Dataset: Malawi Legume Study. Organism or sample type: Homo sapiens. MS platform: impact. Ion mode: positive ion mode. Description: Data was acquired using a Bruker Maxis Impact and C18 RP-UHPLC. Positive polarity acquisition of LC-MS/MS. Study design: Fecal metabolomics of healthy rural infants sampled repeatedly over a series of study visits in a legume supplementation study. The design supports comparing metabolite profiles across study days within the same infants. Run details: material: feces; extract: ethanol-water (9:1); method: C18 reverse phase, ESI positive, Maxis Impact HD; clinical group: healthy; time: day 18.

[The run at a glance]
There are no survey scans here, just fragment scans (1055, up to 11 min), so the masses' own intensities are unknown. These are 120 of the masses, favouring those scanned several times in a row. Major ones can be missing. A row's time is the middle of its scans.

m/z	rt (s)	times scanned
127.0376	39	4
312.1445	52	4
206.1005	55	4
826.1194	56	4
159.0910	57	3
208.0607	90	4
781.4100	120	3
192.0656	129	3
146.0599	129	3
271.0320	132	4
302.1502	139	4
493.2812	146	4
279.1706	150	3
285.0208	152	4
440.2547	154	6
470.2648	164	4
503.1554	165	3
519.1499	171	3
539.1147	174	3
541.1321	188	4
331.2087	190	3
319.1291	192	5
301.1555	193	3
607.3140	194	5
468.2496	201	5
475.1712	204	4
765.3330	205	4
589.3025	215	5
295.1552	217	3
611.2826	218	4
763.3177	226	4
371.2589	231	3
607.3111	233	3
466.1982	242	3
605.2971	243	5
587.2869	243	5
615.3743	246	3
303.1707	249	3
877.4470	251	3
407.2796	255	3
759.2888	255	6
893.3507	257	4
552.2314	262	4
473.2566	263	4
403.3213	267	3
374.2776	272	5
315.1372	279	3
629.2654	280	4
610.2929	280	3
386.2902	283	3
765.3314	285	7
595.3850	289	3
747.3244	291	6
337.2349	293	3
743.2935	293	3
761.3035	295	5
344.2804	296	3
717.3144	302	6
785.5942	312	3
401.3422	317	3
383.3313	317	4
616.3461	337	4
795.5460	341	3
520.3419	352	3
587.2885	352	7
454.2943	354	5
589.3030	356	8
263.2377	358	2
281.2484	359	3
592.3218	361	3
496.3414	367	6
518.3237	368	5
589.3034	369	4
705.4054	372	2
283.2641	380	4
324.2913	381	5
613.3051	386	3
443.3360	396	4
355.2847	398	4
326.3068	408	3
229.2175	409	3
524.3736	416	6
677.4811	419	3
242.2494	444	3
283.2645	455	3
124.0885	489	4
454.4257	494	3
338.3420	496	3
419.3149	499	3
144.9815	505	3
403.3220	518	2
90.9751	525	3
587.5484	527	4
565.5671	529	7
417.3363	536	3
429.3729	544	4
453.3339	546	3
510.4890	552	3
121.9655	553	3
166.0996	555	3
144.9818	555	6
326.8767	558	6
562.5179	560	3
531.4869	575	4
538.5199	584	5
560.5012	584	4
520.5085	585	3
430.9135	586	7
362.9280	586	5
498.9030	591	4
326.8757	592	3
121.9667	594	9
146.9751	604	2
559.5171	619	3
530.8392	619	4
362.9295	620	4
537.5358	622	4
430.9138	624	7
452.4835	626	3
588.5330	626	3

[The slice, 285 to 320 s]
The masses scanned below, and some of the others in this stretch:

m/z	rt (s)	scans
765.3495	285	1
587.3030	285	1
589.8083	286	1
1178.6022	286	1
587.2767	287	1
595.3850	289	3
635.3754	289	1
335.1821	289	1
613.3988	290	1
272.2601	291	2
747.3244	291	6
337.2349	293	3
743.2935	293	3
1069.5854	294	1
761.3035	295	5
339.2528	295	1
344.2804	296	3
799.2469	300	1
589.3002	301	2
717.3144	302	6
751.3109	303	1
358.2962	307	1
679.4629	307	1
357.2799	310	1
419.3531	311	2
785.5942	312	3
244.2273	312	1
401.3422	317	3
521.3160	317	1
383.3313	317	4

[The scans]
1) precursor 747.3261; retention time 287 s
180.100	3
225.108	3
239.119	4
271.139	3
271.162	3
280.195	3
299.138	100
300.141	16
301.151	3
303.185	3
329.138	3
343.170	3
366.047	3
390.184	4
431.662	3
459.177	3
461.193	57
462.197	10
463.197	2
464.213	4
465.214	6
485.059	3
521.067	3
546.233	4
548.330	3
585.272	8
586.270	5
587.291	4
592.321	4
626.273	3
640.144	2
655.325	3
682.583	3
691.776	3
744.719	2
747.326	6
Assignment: Ion formula probably C39H47N4O11+. Estimated probability 0.58.
Candidates for C39H46N4O11 [M+H]+, with the chance of each: C=CC1=C(C)C(=Cc2[nH]c(Cc3[nH]c(C=C4NC(=O)C(C)=C4C=C)c(C)c3CCC(=O)OCC3OC(O)C(O)C(O)C3O)c(CCC(=O)O)c2C)NC1=O 43% | something else 57%
Peak formulas, by exact mass: 299.138 = C17H19N2O3+ | 585.272 = C33H37N4O6+ | 586.270 = C37H36N3O4+ | 747.326 = precursor

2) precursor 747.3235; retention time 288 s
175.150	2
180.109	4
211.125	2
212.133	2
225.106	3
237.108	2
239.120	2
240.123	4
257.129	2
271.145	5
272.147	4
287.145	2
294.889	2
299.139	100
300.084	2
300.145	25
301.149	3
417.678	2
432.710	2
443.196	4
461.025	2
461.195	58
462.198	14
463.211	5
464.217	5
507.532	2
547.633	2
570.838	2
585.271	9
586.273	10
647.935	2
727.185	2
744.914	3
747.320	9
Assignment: Tentatively C=CC1=C(C)C(=Cc2[nH]c(Cc3[nH]c(C=C4NC(=O)C(C)=C4C=C)c(C)c3CCC(=O)OCC3OC(O)C(O)C(O)C3O)c(CCC(=O)O)c2C)NC1=O or a related isomer (C39H46N4O11, [M+H]+). Estimated probability 0.51.
Candidates for C39H46N4O11 [M+H]+, with the chance of each: C=CC1=C(C)C(=Cc2[nH]c(Cc3[nH]c(C=C4NC(=O)C(C)=C4C=C)c(C)c3CCC(=O)OCC3OC(O)C(O)C(O)C3O)c(CCC(=O)O)c2C)NC1=O 8% | C=CC1=C(C)C(=Cc2[nH]c(Cc3[nH]c(C=C4NC(=O)C(C)=C4C=C)c(C)c3CCC(=O)O)c(CCC(=O)OC3OC(CO)C(O)C(O)C3O)c2C)NC1=O 8% | C=CC1=C(C)C(=Cc2[nH]c(Cc3[nH]c(C=C4NC(=O)C(C)=C4C=C)c(C)c3CCC(=O)O)c(CCC(=O)OC3C(O)OC(CO)C(O)C3O)c2C)NC1=O (in silico) 3% | something else 81%
Peak formulas, by exact mass: 240.123 = C12H18NO4+ | 271.145 = C16H19N2O2+ | 299.139 = C17H19N2O3+ | 464.217 = C26H30N3O5+ | 585.271 = C33H37N4O6+ | 747.320 = precursor

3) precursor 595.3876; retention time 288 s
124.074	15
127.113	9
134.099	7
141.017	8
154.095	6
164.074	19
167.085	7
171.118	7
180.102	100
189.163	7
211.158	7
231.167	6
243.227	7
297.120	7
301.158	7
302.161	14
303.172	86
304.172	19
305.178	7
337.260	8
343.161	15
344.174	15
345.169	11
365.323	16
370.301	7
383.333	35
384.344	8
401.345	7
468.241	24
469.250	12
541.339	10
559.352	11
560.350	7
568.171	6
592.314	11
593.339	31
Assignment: Composition C33H55O9+; not identified further. A better scan would help confirm this. Much of the strong signal is not assigned to this ion.

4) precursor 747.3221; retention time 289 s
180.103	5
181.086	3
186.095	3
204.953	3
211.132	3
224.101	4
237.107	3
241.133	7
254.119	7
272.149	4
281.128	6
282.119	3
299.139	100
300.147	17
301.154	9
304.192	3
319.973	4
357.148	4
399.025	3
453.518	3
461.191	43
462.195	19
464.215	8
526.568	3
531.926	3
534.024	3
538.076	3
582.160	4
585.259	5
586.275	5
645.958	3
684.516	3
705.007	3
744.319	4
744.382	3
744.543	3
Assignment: Ion formula probably C39H47N4O11+. Estimated probability 0.65.
Candidates for C39H46N4O11 [M+H]+, with the chance of each: C=CC1=C(C)C(=Cc2[nH]c(Cc3[nH]c(C=C4NC(=O)C(C)=C4C=C)c(C)c3CCC(=O)OCC3OC(O)C(O)C(O)C3O)c(CCC(=O)O)c2C)NC1=O 38% | C=CC1=C(C)C(=Cc2[nH]c(Cc3[nH]c(C=C4NC(=O)C(C)=C4C=C)c(C)c3CCC(=O)O)c(CCC(=O)OC3OC(CO)C(O)C(O)C3O)c2C)NC1=O 11% | something else 51%
Peak formulas, by exact mass: 180.103 = C10H14NO2+ | 241.133 = C15H17N2O+ | 254.119 = C16H16NO2+ | 281.128 = C17H17N2O2+ | 299.139 = C17H19N2O3+ | 301.154 = C17H21N2O3+ | 586.275 = C30H40N3O9+

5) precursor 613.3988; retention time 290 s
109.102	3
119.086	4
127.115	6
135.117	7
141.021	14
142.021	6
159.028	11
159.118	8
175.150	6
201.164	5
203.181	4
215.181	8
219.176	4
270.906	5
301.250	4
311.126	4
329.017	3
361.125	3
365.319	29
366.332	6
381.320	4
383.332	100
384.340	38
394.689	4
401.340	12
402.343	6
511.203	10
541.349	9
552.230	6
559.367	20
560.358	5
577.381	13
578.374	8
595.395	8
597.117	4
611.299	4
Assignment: Tentatively cholestane-3,7,12,25-tetrol-3-glucuronide, CC(CCCC(C)(C)O)C1CCC2C3C(O)CC4CC(OC5OC(C(=O)O)C(O)C(O)C5O)CCC4(C)C3CC(O)C12C or a related isomer (C33H56O10, [M+H]+). Estimated probability 0.51. Likely class: Steroids and steroid derivatives.
Candidates for C33H56O10 [M+H]+, with the chance of each: cholestane-3,7,12,25-tetrol-3-glucuronide, CC(CCCC(C)(C)O)C1CCC2C3C(O)CC4CC(OC5OC(C(=O)O)C(O)C(O)C5O)CCC4(C)C3CC(O)C12C 19% | something else 81%
Peak formulas, by exact mass: 119.086 = C9H11+ | 135.117 = C10H15+ | 159.028 = C6H7O5+ | 159.118 = C12H15+ | 201.164 = C15H21+ | 215.181 = C16H23+ | 383.332 = C27H43O+ | 401.340 = C27H45O2+ | 541.349 = C33H49O6+ | 559.367 = C33H51O7+ (3 H2O lost)

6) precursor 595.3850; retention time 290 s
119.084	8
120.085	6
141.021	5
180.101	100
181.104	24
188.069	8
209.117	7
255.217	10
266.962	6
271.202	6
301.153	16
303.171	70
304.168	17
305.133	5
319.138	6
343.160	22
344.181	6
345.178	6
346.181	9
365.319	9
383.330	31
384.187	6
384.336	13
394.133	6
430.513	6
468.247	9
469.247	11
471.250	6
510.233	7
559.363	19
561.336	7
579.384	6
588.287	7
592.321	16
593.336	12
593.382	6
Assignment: Composition C33H55O9+; not identified further. A better scan would help confirm this.

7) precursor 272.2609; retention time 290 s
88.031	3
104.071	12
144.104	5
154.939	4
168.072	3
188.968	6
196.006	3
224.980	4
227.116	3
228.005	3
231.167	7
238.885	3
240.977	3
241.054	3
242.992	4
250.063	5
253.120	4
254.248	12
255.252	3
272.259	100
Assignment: Composition C16H34NO2+; not identified further. A better scan would help confirm this.

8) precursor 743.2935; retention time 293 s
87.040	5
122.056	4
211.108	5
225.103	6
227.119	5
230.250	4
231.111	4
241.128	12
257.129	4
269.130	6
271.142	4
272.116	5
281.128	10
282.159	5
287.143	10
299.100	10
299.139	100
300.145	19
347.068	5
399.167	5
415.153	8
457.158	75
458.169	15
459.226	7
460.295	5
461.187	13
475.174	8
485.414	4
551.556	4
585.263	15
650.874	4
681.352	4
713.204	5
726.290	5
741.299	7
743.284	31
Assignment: Ion formula probably C39H43N4O11+. Estimated probability 0.61.
Peak formulas, by exact mass: 211.108 = C10H15N2O3+ | 225.103 = C14H13N2O+ | 227.119 = C14H15N2O+ | 257.129 = C15H17N2O2+ | 269.130 = C16H17N2O2+ | 281.128 = C17H17N2O2+ | 282.159 = C17H20N3O+ | 299.139 = C17H19N2O3+ | 460.295 = C29H38N3O2+ | 743.284 = precursor

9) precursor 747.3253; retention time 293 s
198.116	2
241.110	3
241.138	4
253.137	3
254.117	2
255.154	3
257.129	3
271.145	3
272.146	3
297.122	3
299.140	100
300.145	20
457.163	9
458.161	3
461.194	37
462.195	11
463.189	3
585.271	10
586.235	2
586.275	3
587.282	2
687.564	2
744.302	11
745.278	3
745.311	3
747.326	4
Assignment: Ion formula probably C39H47N4O11+. A better scan would help confirm this. Estimated probability 0.70.
Candidates for C39H46N4O11 [M+H]+, with the chance of each: C=CC1=C(C)C(=Cc2[nH]c(Cc3[nH]c(C=C4NC(=O)C(C)=C4C=C)c(C)c3CCC(=O)OCC3OC(O)C(O)C(O)C3O)c(CCC(=O)O)c2C)NC1=O 25% | C=CC1=C(C)C(=Cc2[nH]c(Cc3[nH]c(C=C4NC(=O)C(C)=C4C=C)c(C)c3CCC(=O)O)c(CCC(=O)OC3OC(CO)C(O)C(O)C3O)c2C)NC1=O 5% | something else 70%
Peak formulas, by exact mass: 241.138 = C8H21N2O6+ | 299.140 = C17H19N2O3+ | 585.271 = C33H37N4O6+ | 747.326 = precursor

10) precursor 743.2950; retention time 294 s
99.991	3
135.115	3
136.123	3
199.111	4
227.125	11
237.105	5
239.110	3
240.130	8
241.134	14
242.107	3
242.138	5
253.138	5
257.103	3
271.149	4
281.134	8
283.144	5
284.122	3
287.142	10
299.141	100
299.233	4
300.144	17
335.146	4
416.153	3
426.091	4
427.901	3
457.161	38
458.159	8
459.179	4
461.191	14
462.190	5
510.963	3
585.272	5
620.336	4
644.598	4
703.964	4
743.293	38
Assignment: Ion formula probably C39H43N4O11+. Estimated probability 0.61.
Peak formulas, by exact mass: 227.125 = C7H19N2O6+ | 241.134 = C15H17N2O+ | 253.138 = C9H21N2O6+ | 283.144 = C17H19N2O2+ | 457.161 = C23H25N2O8+ | 743.293 = precursor

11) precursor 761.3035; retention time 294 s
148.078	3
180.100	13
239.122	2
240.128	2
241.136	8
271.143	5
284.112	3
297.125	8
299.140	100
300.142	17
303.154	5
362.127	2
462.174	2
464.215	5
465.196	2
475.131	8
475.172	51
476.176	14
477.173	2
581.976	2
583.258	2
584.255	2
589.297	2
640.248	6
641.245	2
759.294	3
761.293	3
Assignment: Ion formula probably C39H45N4O12+. Estimated probability 0.69.
Peak formulas, by exact mass: 241.136 = C15H17N2O+ | 271.143 = C16H19N2O2+ | 299.140 = C17H19N2O3+ | 303.154 = C13H23N2O6+ | 640.248 = C32H38N3O11+

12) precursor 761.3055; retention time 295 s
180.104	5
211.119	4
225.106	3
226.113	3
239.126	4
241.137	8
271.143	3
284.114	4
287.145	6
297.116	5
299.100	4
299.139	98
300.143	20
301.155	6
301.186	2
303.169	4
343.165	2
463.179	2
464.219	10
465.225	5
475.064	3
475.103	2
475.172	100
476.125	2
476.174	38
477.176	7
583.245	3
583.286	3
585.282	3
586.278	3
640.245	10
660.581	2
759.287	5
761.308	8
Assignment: Ion formula probably C39H45N4O12+. Estimated probability 0.69.
Peak formulas, by exact mass: 239.126 = C8H19N2O6+ | 299.139 = C17H19N2O3+ | 301.155 = C17H21N2O3+ | 303.169 = C17H23N2O3+ | 761.308 = precursor

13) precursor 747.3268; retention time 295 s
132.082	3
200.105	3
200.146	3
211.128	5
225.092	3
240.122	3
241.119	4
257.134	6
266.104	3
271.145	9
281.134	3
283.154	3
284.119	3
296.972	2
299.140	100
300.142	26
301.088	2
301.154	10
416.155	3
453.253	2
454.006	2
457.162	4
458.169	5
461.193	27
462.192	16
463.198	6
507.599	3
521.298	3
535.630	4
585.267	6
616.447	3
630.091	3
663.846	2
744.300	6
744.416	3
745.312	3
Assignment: Likely formula C39H46N4O11 ([M+H]+, ion C39H47N4O11+). Estimated probability 0.75.
Candidates for C39H46N4O11 [M+H]+, with the chance of each: C=CC1=C(C)C(=Cc2[nH]c(Cc3[nH]c(C=C4NC(=O)C(C)=C4C=C)c(C)c3CCC(=O)OCC3OC(O)C(O)C(O)C3O)c(CCC(=O)O)c2C)NC1=O 22% | C=CC1=C(C)C(=Cc2[nH]c(Cc3[nH]c(C=C4NC(=O)C(C)=C4C=C)c(C)c3CCC(=O)O)c(CCC(=O)OC3OC(CO)C(O)C(O)C3O)c2C)NC1=O 18% | C=CC1=C(C)C(=Cc2[nH]c(Cc3[nH]c(C=C4NC(=O)C(C)=C4C=C)c(C)c3CCC(=O)OC3OC(CO)C(O)C(O)C3O)c(CCC(=O)O)c2C)NC1=O (in silico) 6% | something else 54%
Peak formulas, by exact mass: 211.128 = C7H19N2O5+ | 271.145 = C16H19N2O2+ | 299.140 = C17H19N2O3+ | 301.154 = C17H21N2O3+ | 462.192 = C27H28NO6+

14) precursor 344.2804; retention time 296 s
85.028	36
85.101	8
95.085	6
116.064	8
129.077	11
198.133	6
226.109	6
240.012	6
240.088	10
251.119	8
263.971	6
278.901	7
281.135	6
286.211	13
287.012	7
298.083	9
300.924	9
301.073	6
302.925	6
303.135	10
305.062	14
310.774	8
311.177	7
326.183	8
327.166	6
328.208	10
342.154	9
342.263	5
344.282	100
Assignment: Ion formula probably C19H38NO4+.

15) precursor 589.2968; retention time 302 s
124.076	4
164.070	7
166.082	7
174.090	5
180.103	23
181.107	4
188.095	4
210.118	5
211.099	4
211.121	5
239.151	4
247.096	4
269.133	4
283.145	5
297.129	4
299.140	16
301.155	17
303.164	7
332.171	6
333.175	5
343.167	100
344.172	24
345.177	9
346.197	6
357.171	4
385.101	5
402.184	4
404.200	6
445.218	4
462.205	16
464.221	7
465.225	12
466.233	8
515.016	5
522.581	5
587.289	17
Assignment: Likely formula C33H40N4O6 ([M+H]+, ion C33H41N4O6+). Estimated probability 0.92.
Candidates for C33H40N4O6 [M+H]+, with the chance of each: C=CC1=C(C)C(CC2=NC(=Cc3[nH]c(CC4NC(=O)C(C)=C4CC)c(C)c3CCC(=O)O)C(CCC(=O)O)=C2C)NC1=O 22% | something else 78%
Peak formulas, by exact mass: 124.076 = C7H10NO+ | 164.070 = C9H10NO2+ | 166.082 = C4H12N3O4+ | 174.090 = C11H12NO+ | 180.103 = C10H14NO2+ | 211.099 = C12H11N4+ | 269.133 = C21H17+ | 283.145 = C17H19N2O2+ | 299.140 = C17H19N2O3+ | 301.155 = C17H21N2O3+ | 333.175 = C13H25N4O6+ | 343.167 = C19H23N2O4+ | 346.197 = C15H28N3O6+ | 402.184 = C24H24N3O3+ | 404.200 = C24H26N3O3+ | 465.225 = C28H33O6+ | 466.233 = C26H32N3O5+

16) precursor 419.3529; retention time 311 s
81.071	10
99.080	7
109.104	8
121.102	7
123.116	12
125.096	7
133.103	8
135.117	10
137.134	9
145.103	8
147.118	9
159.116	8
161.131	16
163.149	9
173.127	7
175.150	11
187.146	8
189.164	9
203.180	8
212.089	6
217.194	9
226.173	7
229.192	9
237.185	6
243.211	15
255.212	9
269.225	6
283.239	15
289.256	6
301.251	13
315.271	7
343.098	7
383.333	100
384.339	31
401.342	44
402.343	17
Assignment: Composition C27H47O3+; not identified further. Estimated probability 1.00.
Peak formulas, by exact mass: 81.071 = C6H9+ | 99.080 = C6H11O+ | 121.102 = C9H13+ | 123.116 = C9H15+ | 125.096 = C8H13O+ | 135.117 = C10H15+ | 147.118 = C11H15+ | 159.116 = C12H15+ | 161.131 = C12H17+ | 163.149 = C12H19+ | 189.164 = C14H21+ | 203.180 = C15H23+ | 217.194 = C16H25+ | 237.185 = C15H25O2+ | 243.211 = C18H27+ | 301.251 = C21H33O+ | 315.271 = C22H35O+ | 383.333 = C27H43O+ (2 H2O lost) | 401.342 = C27H45O2+ (H2O lost)

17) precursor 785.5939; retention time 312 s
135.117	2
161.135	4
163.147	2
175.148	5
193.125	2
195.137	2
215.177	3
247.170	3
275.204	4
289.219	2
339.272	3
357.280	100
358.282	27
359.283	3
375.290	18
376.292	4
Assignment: Composition C48H81O8+; not identified further. Estimated probability 1.00.
Peak formulas, by exact mass: 175.148 = C13H19+ | 357.280 = C24H37O2+ | 375.290 = C24H39O3+

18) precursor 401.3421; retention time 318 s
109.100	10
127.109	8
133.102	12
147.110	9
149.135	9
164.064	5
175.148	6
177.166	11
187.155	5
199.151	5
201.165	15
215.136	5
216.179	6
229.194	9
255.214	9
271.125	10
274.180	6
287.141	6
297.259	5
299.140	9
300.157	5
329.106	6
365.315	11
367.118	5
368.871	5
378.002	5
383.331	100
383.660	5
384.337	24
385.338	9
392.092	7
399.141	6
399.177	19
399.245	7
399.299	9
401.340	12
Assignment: Composition C27H45O2+; not identified further. Estimated probability 1.00.
Candidates for C27H44O2 [M+H]+, with the chance of each: alfacalcidol, C=C1C(=CC=C2CCCC3(C)C2CCC3C(C)CCCC(C)C)CC(O)CC1O 33% | cholesta-5,7-dien-3beta,25-diol, CC(CCCC(C)(C)O)C1CCC2C3=CC=C4CC(O)CCC4(C)C3CCC21C 7% | 3beta-hydroxy-5-cholesten-26-al, CC(C=O)CCCC(C)C1CCC2C3CC=C4CC(O)CCC4(C)C3CCC12C 7% | cholesta-5,7-dien-3beta,24S-diol, CC(C)C(O)CCC(C)C1CCC2C3=CC=C4CC(O)CCC4(C)C3CCC21C 6% | 25-epoxycholesterol, CC(CCC1OC1(C)C)C1CCC2C3CC=C4CC(O)CCC4(C)C3CCC12C 5% | something else 42%
Peak formulas, by exact mass: 109.100 = C8H13+ | 133.102 = C10H13+ | 175.148 = C13H19+ | 201.165 = C15H21+ | 229.194 = C17H25+ | 297.259 = C22H33+ | 383.331 = C27H43O+ (H2O lost) | 401.340 = precursor

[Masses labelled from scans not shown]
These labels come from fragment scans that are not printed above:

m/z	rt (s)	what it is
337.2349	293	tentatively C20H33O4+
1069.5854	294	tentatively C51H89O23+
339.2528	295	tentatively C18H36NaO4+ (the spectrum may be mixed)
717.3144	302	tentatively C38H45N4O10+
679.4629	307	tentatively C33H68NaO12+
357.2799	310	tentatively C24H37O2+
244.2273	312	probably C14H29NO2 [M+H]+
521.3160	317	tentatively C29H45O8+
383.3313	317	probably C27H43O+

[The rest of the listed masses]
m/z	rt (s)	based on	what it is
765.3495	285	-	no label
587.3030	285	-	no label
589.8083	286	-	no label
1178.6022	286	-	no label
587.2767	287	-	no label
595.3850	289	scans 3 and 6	probably C33H55O9+ (the spectrum may be mixed)
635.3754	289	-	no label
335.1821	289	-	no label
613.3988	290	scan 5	tentatively cholestane-3,7,12,25-tetrol-3-glucuronide or an isomer, C33H56O10 [M+H]+
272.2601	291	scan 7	probably C16H34NO2+
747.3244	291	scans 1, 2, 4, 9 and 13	tentatively C=CC1=C(C)C(=Cc2[nH]c(Cc3[nH]c(C=C4NC(=O)C(C)=C4C=C)c(C)c3CCC(=O)OCC3OC(O)C(O)C(O)C3O)c(CCC(=O)O)c2C)NC1=O or an isomer, C39H46N4O11 [M+H]+
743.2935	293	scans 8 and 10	tentatively C39H43N4O11+
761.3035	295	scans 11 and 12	tentatively C39H45N4O12+
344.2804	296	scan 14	tentatively C19H38NO4+
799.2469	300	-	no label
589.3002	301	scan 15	probably C33H40N4O6 [M+H]+
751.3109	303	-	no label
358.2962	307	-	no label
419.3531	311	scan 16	C27H47O3+
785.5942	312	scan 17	C48H81O8+
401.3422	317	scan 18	C27H45O2+